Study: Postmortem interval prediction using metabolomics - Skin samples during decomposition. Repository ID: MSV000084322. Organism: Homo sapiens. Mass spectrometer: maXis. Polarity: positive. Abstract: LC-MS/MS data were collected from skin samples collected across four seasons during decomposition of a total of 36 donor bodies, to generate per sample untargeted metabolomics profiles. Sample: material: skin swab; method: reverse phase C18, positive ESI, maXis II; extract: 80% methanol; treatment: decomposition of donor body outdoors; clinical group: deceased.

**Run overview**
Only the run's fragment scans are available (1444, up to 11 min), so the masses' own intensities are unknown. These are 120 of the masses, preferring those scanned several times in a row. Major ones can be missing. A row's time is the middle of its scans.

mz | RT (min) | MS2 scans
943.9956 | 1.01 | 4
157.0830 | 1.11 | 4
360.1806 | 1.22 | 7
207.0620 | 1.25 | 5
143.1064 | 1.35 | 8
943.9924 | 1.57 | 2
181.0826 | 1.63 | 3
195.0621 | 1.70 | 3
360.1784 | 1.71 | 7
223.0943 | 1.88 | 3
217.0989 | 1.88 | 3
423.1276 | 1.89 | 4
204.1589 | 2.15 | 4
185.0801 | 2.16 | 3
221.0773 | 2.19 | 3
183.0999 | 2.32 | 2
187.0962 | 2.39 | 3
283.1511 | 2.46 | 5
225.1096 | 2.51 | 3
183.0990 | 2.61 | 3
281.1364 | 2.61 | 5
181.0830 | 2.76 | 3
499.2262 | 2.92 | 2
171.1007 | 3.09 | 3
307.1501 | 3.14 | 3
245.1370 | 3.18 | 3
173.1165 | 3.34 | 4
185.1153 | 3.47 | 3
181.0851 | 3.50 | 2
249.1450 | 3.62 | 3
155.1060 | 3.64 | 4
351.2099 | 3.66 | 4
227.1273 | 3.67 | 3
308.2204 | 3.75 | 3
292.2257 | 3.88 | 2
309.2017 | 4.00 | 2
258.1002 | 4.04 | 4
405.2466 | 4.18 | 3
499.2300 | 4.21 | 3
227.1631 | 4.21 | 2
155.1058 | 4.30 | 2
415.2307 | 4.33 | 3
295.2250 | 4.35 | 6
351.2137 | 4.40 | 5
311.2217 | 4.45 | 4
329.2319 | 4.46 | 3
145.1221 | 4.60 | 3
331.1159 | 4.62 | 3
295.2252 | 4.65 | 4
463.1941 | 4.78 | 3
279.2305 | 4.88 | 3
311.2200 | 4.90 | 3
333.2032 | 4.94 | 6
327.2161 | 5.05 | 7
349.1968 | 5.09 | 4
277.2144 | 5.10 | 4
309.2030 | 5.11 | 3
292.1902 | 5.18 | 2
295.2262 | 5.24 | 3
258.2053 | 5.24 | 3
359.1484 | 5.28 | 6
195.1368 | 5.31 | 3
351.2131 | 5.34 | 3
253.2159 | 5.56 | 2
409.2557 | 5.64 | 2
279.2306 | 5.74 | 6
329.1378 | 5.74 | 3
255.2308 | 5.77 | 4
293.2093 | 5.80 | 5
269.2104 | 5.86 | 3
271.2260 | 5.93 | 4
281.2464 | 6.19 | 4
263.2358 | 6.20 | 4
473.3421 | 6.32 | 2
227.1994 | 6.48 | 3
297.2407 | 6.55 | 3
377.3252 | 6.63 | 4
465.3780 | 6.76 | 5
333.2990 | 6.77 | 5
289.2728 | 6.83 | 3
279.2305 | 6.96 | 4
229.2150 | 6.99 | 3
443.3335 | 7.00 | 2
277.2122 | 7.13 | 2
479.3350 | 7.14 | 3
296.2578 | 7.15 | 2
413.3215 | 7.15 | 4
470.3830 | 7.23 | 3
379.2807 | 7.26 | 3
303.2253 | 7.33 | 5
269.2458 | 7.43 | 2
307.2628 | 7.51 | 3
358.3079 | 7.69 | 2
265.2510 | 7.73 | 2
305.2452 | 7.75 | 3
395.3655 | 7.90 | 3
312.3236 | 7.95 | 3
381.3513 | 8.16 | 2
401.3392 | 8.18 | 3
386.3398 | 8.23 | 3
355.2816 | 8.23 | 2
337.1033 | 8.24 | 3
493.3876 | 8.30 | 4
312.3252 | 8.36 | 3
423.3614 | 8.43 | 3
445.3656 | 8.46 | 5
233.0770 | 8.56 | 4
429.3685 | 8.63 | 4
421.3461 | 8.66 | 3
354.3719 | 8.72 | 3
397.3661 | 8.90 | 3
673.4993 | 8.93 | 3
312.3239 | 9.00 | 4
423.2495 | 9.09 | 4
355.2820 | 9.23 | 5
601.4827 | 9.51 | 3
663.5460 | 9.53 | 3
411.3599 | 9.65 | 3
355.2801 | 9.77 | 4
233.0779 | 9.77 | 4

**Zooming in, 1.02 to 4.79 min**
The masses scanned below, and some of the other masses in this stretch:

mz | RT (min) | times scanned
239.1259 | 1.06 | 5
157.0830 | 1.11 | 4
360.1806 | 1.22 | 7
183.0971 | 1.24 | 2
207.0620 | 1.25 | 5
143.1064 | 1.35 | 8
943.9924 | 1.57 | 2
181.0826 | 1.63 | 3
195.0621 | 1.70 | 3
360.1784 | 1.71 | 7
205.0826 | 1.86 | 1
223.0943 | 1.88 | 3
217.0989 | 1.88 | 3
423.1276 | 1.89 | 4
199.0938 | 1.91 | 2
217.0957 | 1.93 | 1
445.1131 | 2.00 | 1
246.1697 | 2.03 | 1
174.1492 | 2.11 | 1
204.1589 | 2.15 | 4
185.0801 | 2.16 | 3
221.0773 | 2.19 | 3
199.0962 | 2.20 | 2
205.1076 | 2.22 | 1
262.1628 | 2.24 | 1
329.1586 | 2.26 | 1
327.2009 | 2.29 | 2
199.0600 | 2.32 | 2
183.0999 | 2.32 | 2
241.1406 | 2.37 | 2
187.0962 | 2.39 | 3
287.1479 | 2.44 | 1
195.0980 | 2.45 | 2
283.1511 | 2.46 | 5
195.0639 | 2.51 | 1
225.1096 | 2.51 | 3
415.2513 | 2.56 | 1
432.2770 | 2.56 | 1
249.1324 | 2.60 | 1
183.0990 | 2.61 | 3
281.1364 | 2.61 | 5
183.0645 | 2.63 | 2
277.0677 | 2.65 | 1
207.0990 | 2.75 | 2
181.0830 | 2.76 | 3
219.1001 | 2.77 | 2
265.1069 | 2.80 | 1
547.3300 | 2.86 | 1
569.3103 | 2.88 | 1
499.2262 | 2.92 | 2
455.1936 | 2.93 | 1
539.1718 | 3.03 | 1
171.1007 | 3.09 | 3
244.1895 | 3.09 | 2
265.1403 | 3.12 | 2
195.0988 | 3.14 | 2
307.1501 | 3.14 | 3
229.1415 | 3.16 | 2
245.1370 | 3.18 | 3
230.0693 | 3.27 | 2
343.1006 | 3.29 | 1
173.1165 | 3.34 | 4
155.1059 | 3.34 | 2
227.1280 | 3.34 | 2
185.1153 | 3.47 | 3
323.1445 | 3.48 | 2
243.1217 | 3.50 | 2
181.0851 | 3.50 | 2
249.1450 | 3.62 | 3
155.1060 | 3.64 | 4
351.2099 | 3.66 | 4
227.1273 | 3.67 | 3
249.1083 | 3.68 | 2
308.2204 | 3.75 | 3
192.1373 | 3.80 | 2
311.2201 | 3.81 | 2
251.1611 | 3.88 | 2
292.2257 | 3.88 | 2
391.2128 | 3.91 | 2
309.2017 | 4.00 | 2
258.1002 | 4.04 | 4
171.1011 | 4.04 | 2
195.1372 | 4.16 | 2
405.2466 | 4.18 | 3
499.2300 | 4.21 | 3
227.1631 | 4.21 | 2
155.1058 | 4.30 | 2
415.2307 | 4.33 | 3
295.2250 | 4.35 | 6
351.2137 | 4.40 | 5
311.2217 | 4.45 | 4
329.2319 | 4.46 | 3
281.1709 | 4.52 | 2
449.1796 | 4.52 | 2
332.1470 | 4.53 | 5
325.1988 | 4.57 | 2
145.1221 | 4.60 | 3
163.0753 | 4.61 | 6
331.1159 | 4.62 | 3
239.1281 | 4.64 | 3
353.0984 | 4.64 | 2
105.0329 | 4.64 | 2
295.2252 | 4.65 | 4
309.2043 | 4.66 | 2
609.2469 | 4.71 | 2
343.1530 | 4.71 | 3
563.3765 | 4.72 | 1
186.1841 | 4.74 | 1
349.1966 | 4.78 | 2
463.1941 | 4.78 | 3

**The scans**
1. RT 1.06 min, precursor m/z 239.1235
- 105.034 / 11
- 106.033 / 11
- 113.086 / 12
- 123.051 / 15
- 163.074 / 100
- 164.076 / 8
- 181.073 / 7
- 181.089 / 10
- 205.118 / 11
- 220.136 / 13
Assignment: Best ion formula, uncertain: C11H20NaO4+. A better scan would help confirm this. Confidence 0.72.
Assigned peaks:
- m/z 105.034 C7H5O+

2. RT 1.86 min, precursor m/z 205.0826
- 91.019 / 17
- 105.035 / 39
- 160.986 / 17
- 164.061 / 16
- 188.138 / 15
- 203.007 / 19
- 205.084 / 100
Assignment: Ion formula C10H14NaO3+; adduct and structure open. This ion alone may not settle the call.

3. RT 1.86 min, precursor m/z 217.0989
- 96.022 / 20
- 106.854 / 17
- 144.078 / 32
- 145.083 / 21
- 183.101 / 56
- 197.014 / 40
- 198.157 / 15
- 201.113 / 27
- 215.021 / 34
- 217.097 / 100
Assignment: Ion formula C12H13N2O2+; adduct and structure open. A better scan would help confirm this. Some main peaks are unassigned, so the spectrum may be mixed.

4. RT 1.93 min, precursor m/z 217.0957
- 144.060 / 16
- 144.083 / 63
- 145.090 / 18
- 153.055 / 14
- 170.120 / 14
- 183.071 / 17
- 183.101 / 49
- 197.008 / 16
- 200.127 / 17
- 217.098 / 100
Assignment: Ion formula C12H13N2O2+; adduct and structure open. A better scan would help confirm this. Some main peaks are unassigned, so the spectrum may be mixed.

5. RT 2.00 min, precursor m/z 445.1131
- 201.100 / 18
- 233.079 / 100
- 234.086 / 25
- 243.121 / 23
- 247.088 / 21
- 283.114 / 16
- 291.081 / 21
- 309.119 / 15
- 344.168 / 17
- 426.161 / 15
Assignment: Ion formula C20H22NaO10+; adduct and structure open. This ion alone may not settle the call.

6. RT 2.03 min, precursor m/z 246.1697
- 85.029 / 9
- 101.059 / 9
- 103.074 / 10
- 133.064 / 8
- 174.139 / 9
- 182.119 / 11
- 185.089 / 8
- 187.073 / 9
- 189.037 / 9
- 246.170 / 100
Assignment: Best ion formula, uncertain: C12H24NO4+.

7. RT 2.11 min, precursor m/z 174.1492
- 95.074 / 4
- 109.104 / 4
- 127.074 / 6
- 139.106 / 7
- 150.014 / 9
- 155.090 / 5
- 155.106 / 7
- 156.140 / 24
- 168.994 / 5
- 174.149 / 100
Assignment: Best ion formula, uncertain: C9H20NO2+. A better scan would help confirm this.

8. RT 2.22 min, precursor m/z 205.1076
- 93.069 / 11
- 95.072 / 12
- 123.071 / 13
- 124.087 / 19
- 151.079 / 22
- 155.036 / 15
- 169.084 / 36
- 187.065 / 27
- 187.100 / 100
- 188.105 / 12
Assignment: Ion formula C9H17O5+; adduct and structure open. A better scan would help confirm this.

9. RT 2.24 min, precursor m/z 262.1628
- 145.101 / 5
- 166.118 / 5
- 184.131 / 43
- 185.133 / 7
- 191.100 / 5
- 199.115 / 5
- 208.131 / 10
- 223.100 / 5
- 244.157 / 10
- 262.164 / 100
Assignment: Best ion formula, uncertain: C12H24NO5+. A better scan would help confirm this.

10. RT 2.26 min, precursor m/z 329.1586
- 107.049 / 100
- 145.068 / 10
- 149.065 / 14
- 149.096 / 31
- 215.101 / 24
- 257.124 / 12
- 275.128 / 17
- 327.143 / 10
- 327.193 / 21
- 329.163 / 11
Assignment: Ion C16H25O7+, likely [M+H]+ of C16H24O7; structure open. A better scan would help confirm this. Confidence 0.81.
Candidates for C16H24O7 [M+H]+, with the chance of each:
- Rhododendrin, CC(CCc1ccc(O)cc1)OC1OC(CO)C(O)C(O)C1O: 0.25
- CC(O)CCc1ccc(OC2OC(CO)C(O)C(O)C2O)cc1: 0.20
- CC(CCc1ccc(O)cc1)OC1C(CO)OC(O)C(O)C1O: 0.04
- CC(CCc1ccc(O)cc1)OC1C(O)OC(CO)C(O)C1O: 0.03
- other: 0.48
Assigned peaks:
- m/z 329.163 C16H25O7+ (precursor)
- m/z 275.128 C16H19O4+ (3 H2O lost)
- m/z 149.096 C10H13O+
- m/z 107.049 C7H7O+

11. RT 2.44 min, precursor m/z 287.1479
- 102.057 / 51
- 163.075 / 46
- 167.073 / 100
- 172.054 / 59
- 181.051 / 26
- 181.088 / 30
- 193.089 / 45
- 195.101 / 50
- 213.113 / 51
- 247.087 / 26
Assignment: Ion formula C14H23O6+; adduct and structure open. A better scan would help confirm this. Some main peaks are unassigned, so the spectrum may be mixed.

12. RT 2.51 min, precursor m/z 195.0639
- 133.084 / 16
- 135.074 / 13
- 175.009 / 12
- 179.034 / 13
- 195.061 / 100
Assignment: Best ion formula, uncertain: C8H12NaO4+. This ion alone may not settle the call.

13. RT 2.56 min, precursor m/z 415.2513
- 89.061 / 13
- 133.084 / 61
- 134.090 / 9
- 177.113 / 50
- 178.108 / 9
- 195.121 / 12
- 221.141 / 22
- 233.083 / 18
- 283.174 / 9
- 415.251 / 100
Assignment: Ion formula C18H39O10+; adduct and structure open.

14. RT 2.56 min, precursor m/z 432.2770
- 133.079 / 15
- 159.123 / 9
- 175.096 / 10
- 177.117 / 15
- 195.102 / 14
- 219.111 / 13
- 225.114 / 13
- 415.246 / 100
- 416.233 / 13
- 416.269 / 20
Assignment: Best ion formula, uncertain: C18H42NO10+. A better scan would help confirm this.

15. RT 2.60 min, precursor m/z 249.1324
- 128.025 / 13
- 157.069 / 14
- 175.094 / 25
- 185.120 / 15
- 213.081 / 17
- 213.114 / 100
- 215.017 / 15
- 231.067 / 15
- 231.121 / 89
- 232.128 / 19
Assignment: Tentatively the lipid MG 8:1;O2 (C11H20O6, [M+H]+). A better scan would help confirm this. Confidence 0.50.
Assigned peaks:
- m/z 231.121 C11H19O5+ (H2O lost)
- m/z 213.114 C11H17O4+ (2 H2O lost)

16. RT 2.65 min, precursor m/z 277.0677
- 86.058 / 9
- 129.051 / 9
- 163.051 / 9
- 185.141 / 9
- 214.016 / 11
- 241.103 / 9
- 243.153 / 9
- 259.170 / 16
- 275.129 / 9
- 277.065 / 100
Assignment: Best ion formula, uncertain: C12H14NaO6+. This ion alone may not settle the call.

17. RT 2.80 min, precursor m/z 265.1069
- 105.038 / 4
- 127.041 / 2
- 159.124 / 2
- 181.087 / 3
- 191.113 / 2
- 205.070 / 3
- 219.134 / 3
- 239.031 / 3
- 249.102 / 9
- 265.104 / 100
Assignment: Best ion formula, uncertain: C14H17O5+. A better scan would help confirm this.

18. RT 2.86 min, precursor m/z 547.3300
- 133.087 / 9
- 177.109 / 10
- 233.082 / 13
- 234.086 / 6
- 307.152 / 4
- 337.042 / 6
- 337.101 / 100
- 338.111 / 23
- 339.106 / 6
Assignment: [M+H]+ of C24H50O13; best candidate, uncertain: dodecaethylene glycol, OCCOCCOCCOCCOCCOCCOCCOCCOCCOCCOCCOCCO. A better scan would help confirm this. Confidence 0.55.
Candidates for C24H50O13 [M+H]+, with the chance of each:
- dodecaethylene glycol, OCCOCCOCCOCCOCCOCCOCCOCCOCCOCCOCCOCCO: 0.55
- other: 0.45
Assigned peaks:
- m/z 337.101 C9H21O13+
- m/z 233.082 C13H13O4+
- m/z 133.087 C6H13O3+

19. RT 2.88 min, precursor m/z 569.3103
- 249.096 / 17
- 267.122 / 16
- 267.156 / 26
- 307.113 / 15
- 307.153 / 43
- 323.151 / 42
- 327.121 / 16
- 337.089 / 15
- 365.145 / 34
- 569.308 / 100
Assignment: Appears at about the same time as scan 18, and together they fit one molecule, C24H50O13, as [M+H]+ there and [M+Na]+ here. The ion is then C24H50NaO13+.

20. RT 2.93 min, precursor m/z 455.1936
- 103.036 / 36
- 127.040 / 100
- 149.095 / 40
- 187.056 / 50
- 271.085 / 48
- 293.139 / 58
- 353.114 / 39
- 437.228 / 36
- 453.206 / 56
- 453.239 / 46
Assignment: Neutral losses: C6H10O5 to 293.139. No confident formula. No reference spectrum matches.

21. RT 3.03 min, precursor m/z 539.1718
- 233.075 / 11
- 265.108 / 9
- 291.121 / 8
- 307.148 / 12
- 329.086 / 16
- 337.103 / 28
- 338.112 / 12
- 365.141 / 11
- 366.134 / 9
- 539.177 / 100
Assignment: Tentative formulas, best first: C20H31N2O15+, score 0.11. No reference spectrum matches.

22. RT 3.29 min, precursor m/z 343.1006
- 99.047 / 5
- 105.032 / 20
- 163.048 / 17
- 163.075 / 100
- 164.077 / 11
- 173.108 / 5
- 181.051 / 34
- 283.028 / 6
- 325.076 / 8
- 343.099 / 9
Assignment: Ion C15H19O9+, likely [M+H-H2O]+ of C15H20O10; structure open. A better scan would help confirm this. Confidence 0.86.
Candidates for C15H20O10 [M+H-H2O]+, with the chance of each:
- COc1cc(C(=O)OCC2OC(O)C(O)C(O)C2O)cc(OC)c1O: 0.42
- Benzoic acid + 1O, 2MeO, O-Hex, COc1cc(C(=O)OC2OC(CO)C(O)C(O)C2O)cc(OC)c1O: 0.08
- COc1cc(C(=O)OC2C(O)OC(CO)C(O)C2O)cc(OC)c1O: 0.04
- COc1cc(C(=O)OCC(O)C(O)C(O)C(O)C=O)cc(OC)c1O (in silico): 0.03
- other: 0.43
Assigned peaks:
- m/z 343.099 C15H19O9+ (precursor)
- m/z 181.051 C9H9O4+
- m/z 163.075 C10H11O2+
- m/z 105.032 C7H5O+

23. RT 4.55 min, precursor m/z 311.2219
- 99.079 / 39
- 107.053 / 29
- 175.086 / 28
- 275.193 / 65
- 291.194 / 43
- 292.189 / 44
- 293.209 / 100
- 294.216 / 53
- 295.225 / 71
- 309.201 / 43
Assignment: Best ion formula, uncertain: C18H31O4+. A better scan would help confirm this. Some main peaks are unassigned, so the spectrum may be mixed.

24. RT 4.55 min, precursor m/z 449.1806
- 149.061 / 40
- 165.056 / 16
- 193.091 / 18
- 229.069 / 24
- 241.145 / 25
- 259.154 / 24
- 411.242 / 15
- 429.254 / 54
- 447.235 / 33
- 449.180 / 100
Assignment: No confident formula. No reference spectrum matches.

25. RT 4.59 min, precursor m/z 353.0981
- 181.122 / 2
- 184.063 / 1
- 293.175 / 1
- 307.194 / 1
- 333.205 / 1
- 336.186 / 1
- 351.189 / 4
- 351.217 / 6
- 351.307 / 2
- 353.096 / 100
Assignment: Best ion formula, uncertain: C18H18NaO6+. This ion alone may not settle the call.

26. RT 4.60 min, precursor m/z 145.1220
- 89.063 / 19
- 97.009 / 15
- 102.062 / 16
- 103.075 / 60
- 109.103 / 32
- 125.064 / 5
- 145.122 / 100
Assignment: Ion formula C8H17O2+; adduct and structure open. A better scan would help confirm this.

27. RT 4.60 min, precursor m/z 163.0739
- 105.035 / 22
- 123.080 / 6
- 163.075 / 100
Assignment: Ion C10H11O2+, likely [M+H]+ of C10H10O2; structure open. Confidence 0.76.
Candidates for C10H10O2 [M+H]+, with the chance of each:
- Allyl benzoate, C=CCOC(=O)c1ccccc1: 0.06
- Benzoylacetone, CC(=O)CC(=O)c1ccccc1: 0.06
- [6-(2-methoxyethenyl)cyclohexa-2,4-dien-1-ylidene]methanone, COC=CC1C=CC=CC1=C=O: 0.03
- other: 0.85
Assigned peaks:
- m/z 163.075 C10H11O2+ (precursor)
- m/z 105.035 C7H5O+ (C3H6O lost)

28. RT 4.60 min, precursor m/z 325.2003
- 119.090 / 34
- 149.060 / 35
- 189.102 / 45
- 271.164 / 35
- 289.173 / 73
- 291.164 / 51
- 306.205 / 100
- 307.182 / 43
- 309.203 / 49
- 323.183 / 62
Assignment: Ion formula C18H29O5+; adduct and structure open. A better scan would help confirm this.

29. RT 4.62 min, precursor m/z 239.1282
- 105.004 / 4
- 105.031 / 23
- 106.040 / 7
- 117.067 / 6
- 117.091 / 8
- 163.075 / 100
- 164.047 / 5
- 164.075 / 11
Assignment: Ion C13H19O4+, likely [M+H]+ of C13H18O4; structure open. A better scan would help confirm this. Confidence 0.93.
Candidates for C13H18O4 [M+H]+, with the chance of each:
- 1-(2-hydroxypropoxy)propan-2-yl benzoate, CC(O)COCC(C)OC(=O)c1ccccc1: 0.17
- 1-(1-hydroxypropan-2-yloxy)propan-2-yl benzoate, CC(CO)OCC(C)OC(=O)c1ccccc1: 0.08
- 2-(2-hydroxypropoxy)propyl benzoate, CC(O)COC(C)COC(=O)c1ccccc1: 0.08
- 3-(3-hydroxypropoxy)propyl benzoate, O=C(OCCCOCCCO)c1ccccc1: 0.05
- 2-(1-hydroxypropan-2-yloxy)propyl benzoate, CC(CO)OC(C)COC(=O)c1ccccc1: 0.04
- other: 0.58
Assigned peaks:
- m/z 163.075 C10H11O2+ (C3H8O2 lost)
- m/z 117.091 C6H13O2+

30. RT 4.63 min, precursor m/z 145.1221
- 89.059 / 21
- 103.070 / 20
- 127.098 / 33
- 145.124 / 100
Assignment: Ion C8H17O2+, likely [M+H]+ of C8H16O2; structure open.

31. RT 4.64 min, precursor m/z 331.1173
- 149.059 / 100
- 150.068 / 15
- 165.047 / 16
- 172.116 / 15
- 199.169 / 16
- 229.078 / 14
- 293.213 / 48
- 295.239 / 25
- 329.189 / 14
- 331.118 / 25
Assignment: Best ion formula, uncertain: C18H19O6+. A better scan would help confirm this.

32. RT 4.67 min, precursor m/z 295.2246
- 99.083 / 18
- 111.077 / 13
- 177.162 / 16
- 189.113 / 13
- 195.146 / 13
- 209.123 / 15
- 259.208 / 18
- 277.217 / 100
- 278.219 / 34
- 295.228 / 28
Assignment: Best ion formula, uncertain: C18H31O3+. Confidence 0.87.
Assigned peaks:
- m/z 295.228 C18H31O3+ (precursor)
- m/z 277.217 C18H29O2+ (H2O lost)
- m/z 259.208 C18H27O+ (2 H2O lost)
- m/z 177.162 C13H21+

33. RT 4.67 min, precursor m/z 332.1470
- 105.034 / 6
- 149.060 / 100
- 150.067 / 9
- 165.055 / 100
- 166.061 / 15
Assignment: Best ion formula, uncertain: C18H22NO5+. A better scan would help confirm this. Confidence 0.86.
Assigned peaks:
- m/z 165.055 C9H9O3+
- m/z 149.060 C9H9O2+
- m/z 105.034 C7H5O+

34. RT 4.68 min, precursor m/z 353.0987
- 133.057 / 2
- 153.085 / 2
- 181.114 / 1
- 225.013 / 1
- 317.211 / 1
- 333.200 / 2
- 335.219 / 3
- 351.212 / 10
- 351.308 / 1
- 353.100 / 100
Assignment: Best ion formula, uncertain: C18H18NaO6+. This ion alone may not settle the call.

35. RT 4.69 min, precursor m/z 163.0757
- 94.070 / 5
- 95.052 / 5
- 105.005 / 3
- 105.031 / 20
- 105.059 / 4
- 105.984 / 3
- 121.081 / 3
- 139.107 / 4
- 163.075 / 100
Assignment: Ion formula C10H11O2+; adduct and structure open. A better scan would help confirm this.

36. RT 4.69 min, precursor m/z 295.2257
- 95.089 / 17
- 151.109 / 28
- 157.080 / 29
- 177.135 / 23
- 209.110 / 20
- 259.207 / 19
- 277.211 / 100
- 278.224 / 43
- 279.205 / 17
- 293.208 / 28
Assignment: Best ion formula, uncertain: C18H31O3+. Some main peaks are unassigned, so the spectrum may be mixed.

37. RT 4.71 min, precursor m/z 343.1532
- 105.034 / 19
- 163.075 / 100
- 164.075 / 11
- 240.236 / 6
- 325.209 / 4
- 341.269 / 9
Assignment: [M+H]+ of C20H22O5; best candidate, uncertain: Di(propylene glycol) dibenzoate, CC(COCC(C)OC(=O)c1ccccc1)OC(=O)c1ccccc1. Confidence 0.56.
Candidates for C20H22O5 [M+H]+, with the chance of each:
- Di(propylene glycol) dibenzoate, CC(COCC(C)OC(=O)c1ccccc1)OC(=O)c1ccccc1: 0.56
- 2-(2-benzoyloxypropoxy)propyl benzoate, CC(COC(=O)c1ccccc1)OCC(C)OC(=O)c1ccccc1: 0.11
- 3-(3-benzoyloxypropoxy)propyl benzoate, O=C(OCCCOCCCOC(=O)c1ccccc1)c1ccccc1: 0.10
- 2-(1-benzoyloxypropan-2-yloxy)propyl benzoate, CC(COC(=O)c1ccccc1)OC(C)COC(=O)c1ccccc1: 0.09
- other: 0.14
Assigned peaks:
- m/z 163.075 C10H11O2+
- m/z 105.034 C7H5O+

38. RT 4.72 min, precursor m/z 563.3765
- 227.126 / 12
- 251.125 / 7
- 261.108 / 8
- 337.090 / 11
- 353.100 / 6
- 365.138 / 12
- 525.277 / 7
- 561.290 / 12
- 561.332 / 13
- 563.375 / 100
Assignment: No confident formula. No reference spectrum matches.

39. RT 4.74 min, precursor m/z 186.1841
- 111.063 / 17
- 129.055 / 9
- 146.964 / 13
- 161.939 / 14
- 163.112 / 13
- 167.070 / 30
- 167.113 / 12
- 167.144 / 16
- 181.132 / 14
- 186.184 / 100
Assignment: Best ion formula, uncertain: C11H24NO+. A better scan would help confirm this.

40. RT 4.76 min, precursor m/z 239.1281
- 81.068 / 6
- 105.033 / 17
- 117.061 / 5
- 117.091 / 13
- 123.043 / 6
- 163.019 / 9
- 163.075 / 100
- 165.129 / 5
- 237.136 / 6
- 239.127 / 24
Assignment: Ion C13H19O4+, likely [M+H]+ of C13H18O4; structure open. Confidence 0.93. Class: Benzene and substituted derivatives. A better scan would help confirm this.
Assigned peaks:
- m/z 239.127 C13H19O4+ (precursor)
- m/z 165.129 C11H17O+ (C2H2O3 lost)
- m/z 163.075 C10H11O2+ (C3H8O2 lost)
- m/z 123.043 C7H7O2+
- m/z 117.091 C6H13O2+
- m/z 105.033 C7H5O+

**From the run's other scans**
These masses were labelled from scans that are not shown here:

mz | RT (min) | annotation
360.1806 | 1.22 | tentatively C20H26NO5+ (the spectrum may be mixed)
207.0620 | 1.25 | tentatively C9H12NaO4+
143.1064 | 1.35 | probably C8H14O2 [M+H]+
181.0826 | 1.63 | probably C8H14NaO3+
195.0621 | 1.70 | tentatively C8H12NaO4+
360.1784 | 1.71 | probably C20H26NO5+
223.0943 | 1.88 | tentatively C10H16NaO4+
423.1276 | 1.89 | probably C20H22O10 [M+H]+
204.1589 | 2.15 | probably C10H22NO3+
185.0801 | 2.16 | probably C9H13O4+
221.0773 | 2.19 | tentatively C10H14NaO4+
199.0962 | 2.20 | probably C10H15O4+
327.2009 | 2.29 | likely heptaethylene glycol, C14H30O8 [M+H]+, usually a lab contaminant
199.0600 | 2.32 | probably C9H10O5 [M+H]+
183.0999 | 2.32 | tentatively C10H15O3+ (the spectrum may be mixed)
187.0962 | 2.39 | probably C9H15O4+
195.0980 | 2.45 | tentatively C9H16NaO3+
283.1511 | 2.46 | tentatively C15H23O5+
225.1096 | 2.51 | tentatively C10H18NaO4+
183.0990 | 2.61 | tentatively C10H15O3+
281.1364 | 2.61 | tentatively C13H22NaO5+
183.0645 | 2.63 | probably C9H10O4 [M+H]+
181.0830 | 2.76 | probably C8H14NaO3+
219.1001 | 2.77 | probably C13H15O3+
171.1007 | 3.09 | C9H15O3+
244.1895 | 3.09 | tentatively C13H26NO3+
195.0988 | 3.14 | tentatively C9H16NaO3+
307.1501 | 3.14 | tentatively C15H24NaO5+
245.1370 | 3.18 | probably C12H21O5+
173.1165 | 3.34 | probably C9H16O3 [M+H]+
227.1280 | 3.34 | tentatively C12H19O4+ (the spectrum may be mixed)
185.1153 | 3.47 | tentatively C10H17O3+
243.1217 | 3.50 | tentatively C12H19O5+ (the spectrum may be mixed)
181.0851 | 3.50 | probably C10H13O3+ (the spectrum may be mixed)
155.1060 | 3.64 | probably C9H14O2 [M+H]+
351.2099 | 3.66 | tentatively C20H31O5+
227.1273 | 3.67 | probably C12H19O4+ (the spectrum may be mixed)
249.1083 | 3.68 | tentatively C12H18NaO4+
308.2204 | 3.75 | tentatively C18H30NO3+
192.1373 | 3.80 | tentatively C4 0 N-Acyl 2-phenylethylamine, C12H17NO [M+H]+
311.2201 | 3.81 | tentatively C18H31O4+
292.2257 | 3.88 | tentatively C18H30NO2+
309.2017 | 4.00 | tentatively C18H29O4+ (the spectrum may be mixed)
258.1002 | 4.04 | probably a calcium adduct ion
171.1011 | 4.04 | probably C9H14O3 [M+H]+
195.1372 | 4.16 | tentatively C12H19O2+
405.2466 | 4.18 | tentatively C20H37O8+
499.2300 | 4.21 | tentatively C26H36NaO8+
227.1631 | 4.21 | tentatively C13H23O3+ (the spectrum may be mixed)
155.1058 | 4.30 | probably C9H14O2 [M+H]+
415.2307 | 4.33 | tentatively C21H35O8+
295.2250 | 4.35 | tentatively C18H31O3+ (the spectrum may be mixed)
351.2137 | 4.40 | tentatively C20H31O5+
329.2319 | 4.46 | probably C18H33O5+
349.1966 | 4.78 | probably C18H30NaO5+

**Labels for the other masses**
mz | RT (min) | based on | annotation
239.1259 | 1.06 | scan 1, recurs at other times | tentatively C11H20NaO4+ (perhaps background, or a peak's tail)
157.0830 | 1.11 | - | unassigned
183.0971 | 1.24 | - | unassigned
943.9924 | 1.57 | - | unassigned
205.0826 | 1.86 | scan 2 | probably C10H14NaO3+
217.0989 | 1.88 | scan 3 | probably C12H13N2O2+ (the spectrum may be mixed)
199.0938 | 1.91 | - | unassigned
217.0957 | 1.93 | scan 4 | probably C12H13N2O2+ (the spectrum may be mixed)
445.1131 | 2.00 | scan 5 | probably C20H22NaO10+
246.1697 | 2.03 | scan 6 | tentatively C12H24NO4+
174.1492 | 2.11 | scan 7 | tentatively C9H20NO2+
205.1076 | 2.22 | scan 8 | probably C9H17O5+
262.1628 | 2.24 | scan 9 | tentatively C12H24NO5+
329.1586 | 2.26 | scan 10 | probably C16H24O7 [M+H]+
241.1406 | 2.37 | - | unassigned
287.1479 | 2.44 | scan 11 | probably C14H23O6+ (the spectrum may be mixed)
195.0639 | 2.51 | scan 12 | tentatively C8H12NaO4+
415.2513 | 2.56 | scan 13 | probably C18H39O10+
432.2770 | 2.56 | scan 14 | tentatively C18H42NO10+
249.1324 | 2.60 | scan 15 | tentatively MG 8:1;O2, C11H20O6 [M+H]+
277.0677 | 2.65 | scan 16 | tentatively C12H14NaO6+
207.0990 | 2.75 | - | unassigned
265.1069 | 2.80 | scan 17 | tentatively C14H17O5+
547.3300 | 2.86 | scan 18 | tentatively dodecaethylene glycol, C24H50O13 [M+H]+, usually a lab contaminant
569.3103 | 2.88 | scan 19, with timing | probably [M+Na]+ of the molecule that gives 547.3300 (tentatively dodecaethylene glycol), usually a lab contaminant
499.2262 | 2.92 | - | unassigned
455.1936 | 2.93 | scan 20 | unassigned
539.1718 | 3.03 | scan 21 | unassigned
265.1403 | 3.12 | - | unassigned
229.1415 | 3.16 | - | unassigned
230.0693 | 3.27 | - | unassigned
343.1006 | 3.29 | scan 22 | probably C15H20O10 [M+H-H2O]+
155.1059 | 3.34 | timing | probably [M+H-H2O]+ of the molecule that gives 173.1165 (C9H16O3)
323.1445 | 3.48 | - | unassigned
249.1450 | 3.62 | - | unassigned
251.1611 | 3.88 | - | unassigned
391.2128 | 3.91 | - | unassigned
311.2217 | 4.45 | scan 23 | tentatively C18H31O4+ (the spectrum may be mixed)
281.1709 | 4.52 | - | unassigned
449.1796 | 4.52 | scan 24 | unassigned
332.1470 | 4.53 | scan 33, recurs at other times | tentatively C18H22NO5+ (perhaps background, or a peak's tail)
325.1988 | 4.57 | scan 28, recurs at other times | probably C18H29O5+ (perhaps background, or a peak's tail)
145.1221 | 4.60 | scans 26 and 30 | probably C8H16O2 [M+H]+
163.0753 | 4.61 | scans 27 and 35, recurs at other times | probably C10H10O2 [M+H]+ (perhaps background, or a peak's tail)
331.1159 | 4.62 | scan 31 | tentatively C18H19O6+
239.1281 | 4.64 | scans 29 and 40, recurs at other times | probably C13H18O4 [M+H]+ (perhaps background, or a peak's tail)
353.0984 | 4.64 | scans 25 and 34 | tentatively C18H18NaO6+
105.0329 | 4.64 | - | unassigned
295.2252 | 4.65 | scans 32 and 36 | tentatively C18H31O3+
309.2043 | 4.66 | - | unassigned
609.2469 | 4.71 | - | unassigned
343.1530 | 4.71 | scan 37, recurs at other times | tentatively Di(propylene glycol) dibenzoate, C20H22O5 [M+H]+, usually a lab contaminant (perhaps background, or a peak's tail)
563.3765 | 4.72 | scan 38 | unassigned
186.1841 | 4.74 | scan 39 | tentatively C11H24NO+
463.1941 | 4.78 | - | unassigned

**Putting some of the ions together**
- At 2.86 min, 2 masses probably come from one molecule, tentatively dodecaethylene glycol (C24H50O13), usually a lab contaminant: 547.3300 [M+H]+ and 569.3103 [M+Na]+.
- At 3.34 min, 2 masses probably come from one molecule, C9H16O3: 173.1165 [M+H]+ and 155.1059 [M+H-H2O]+.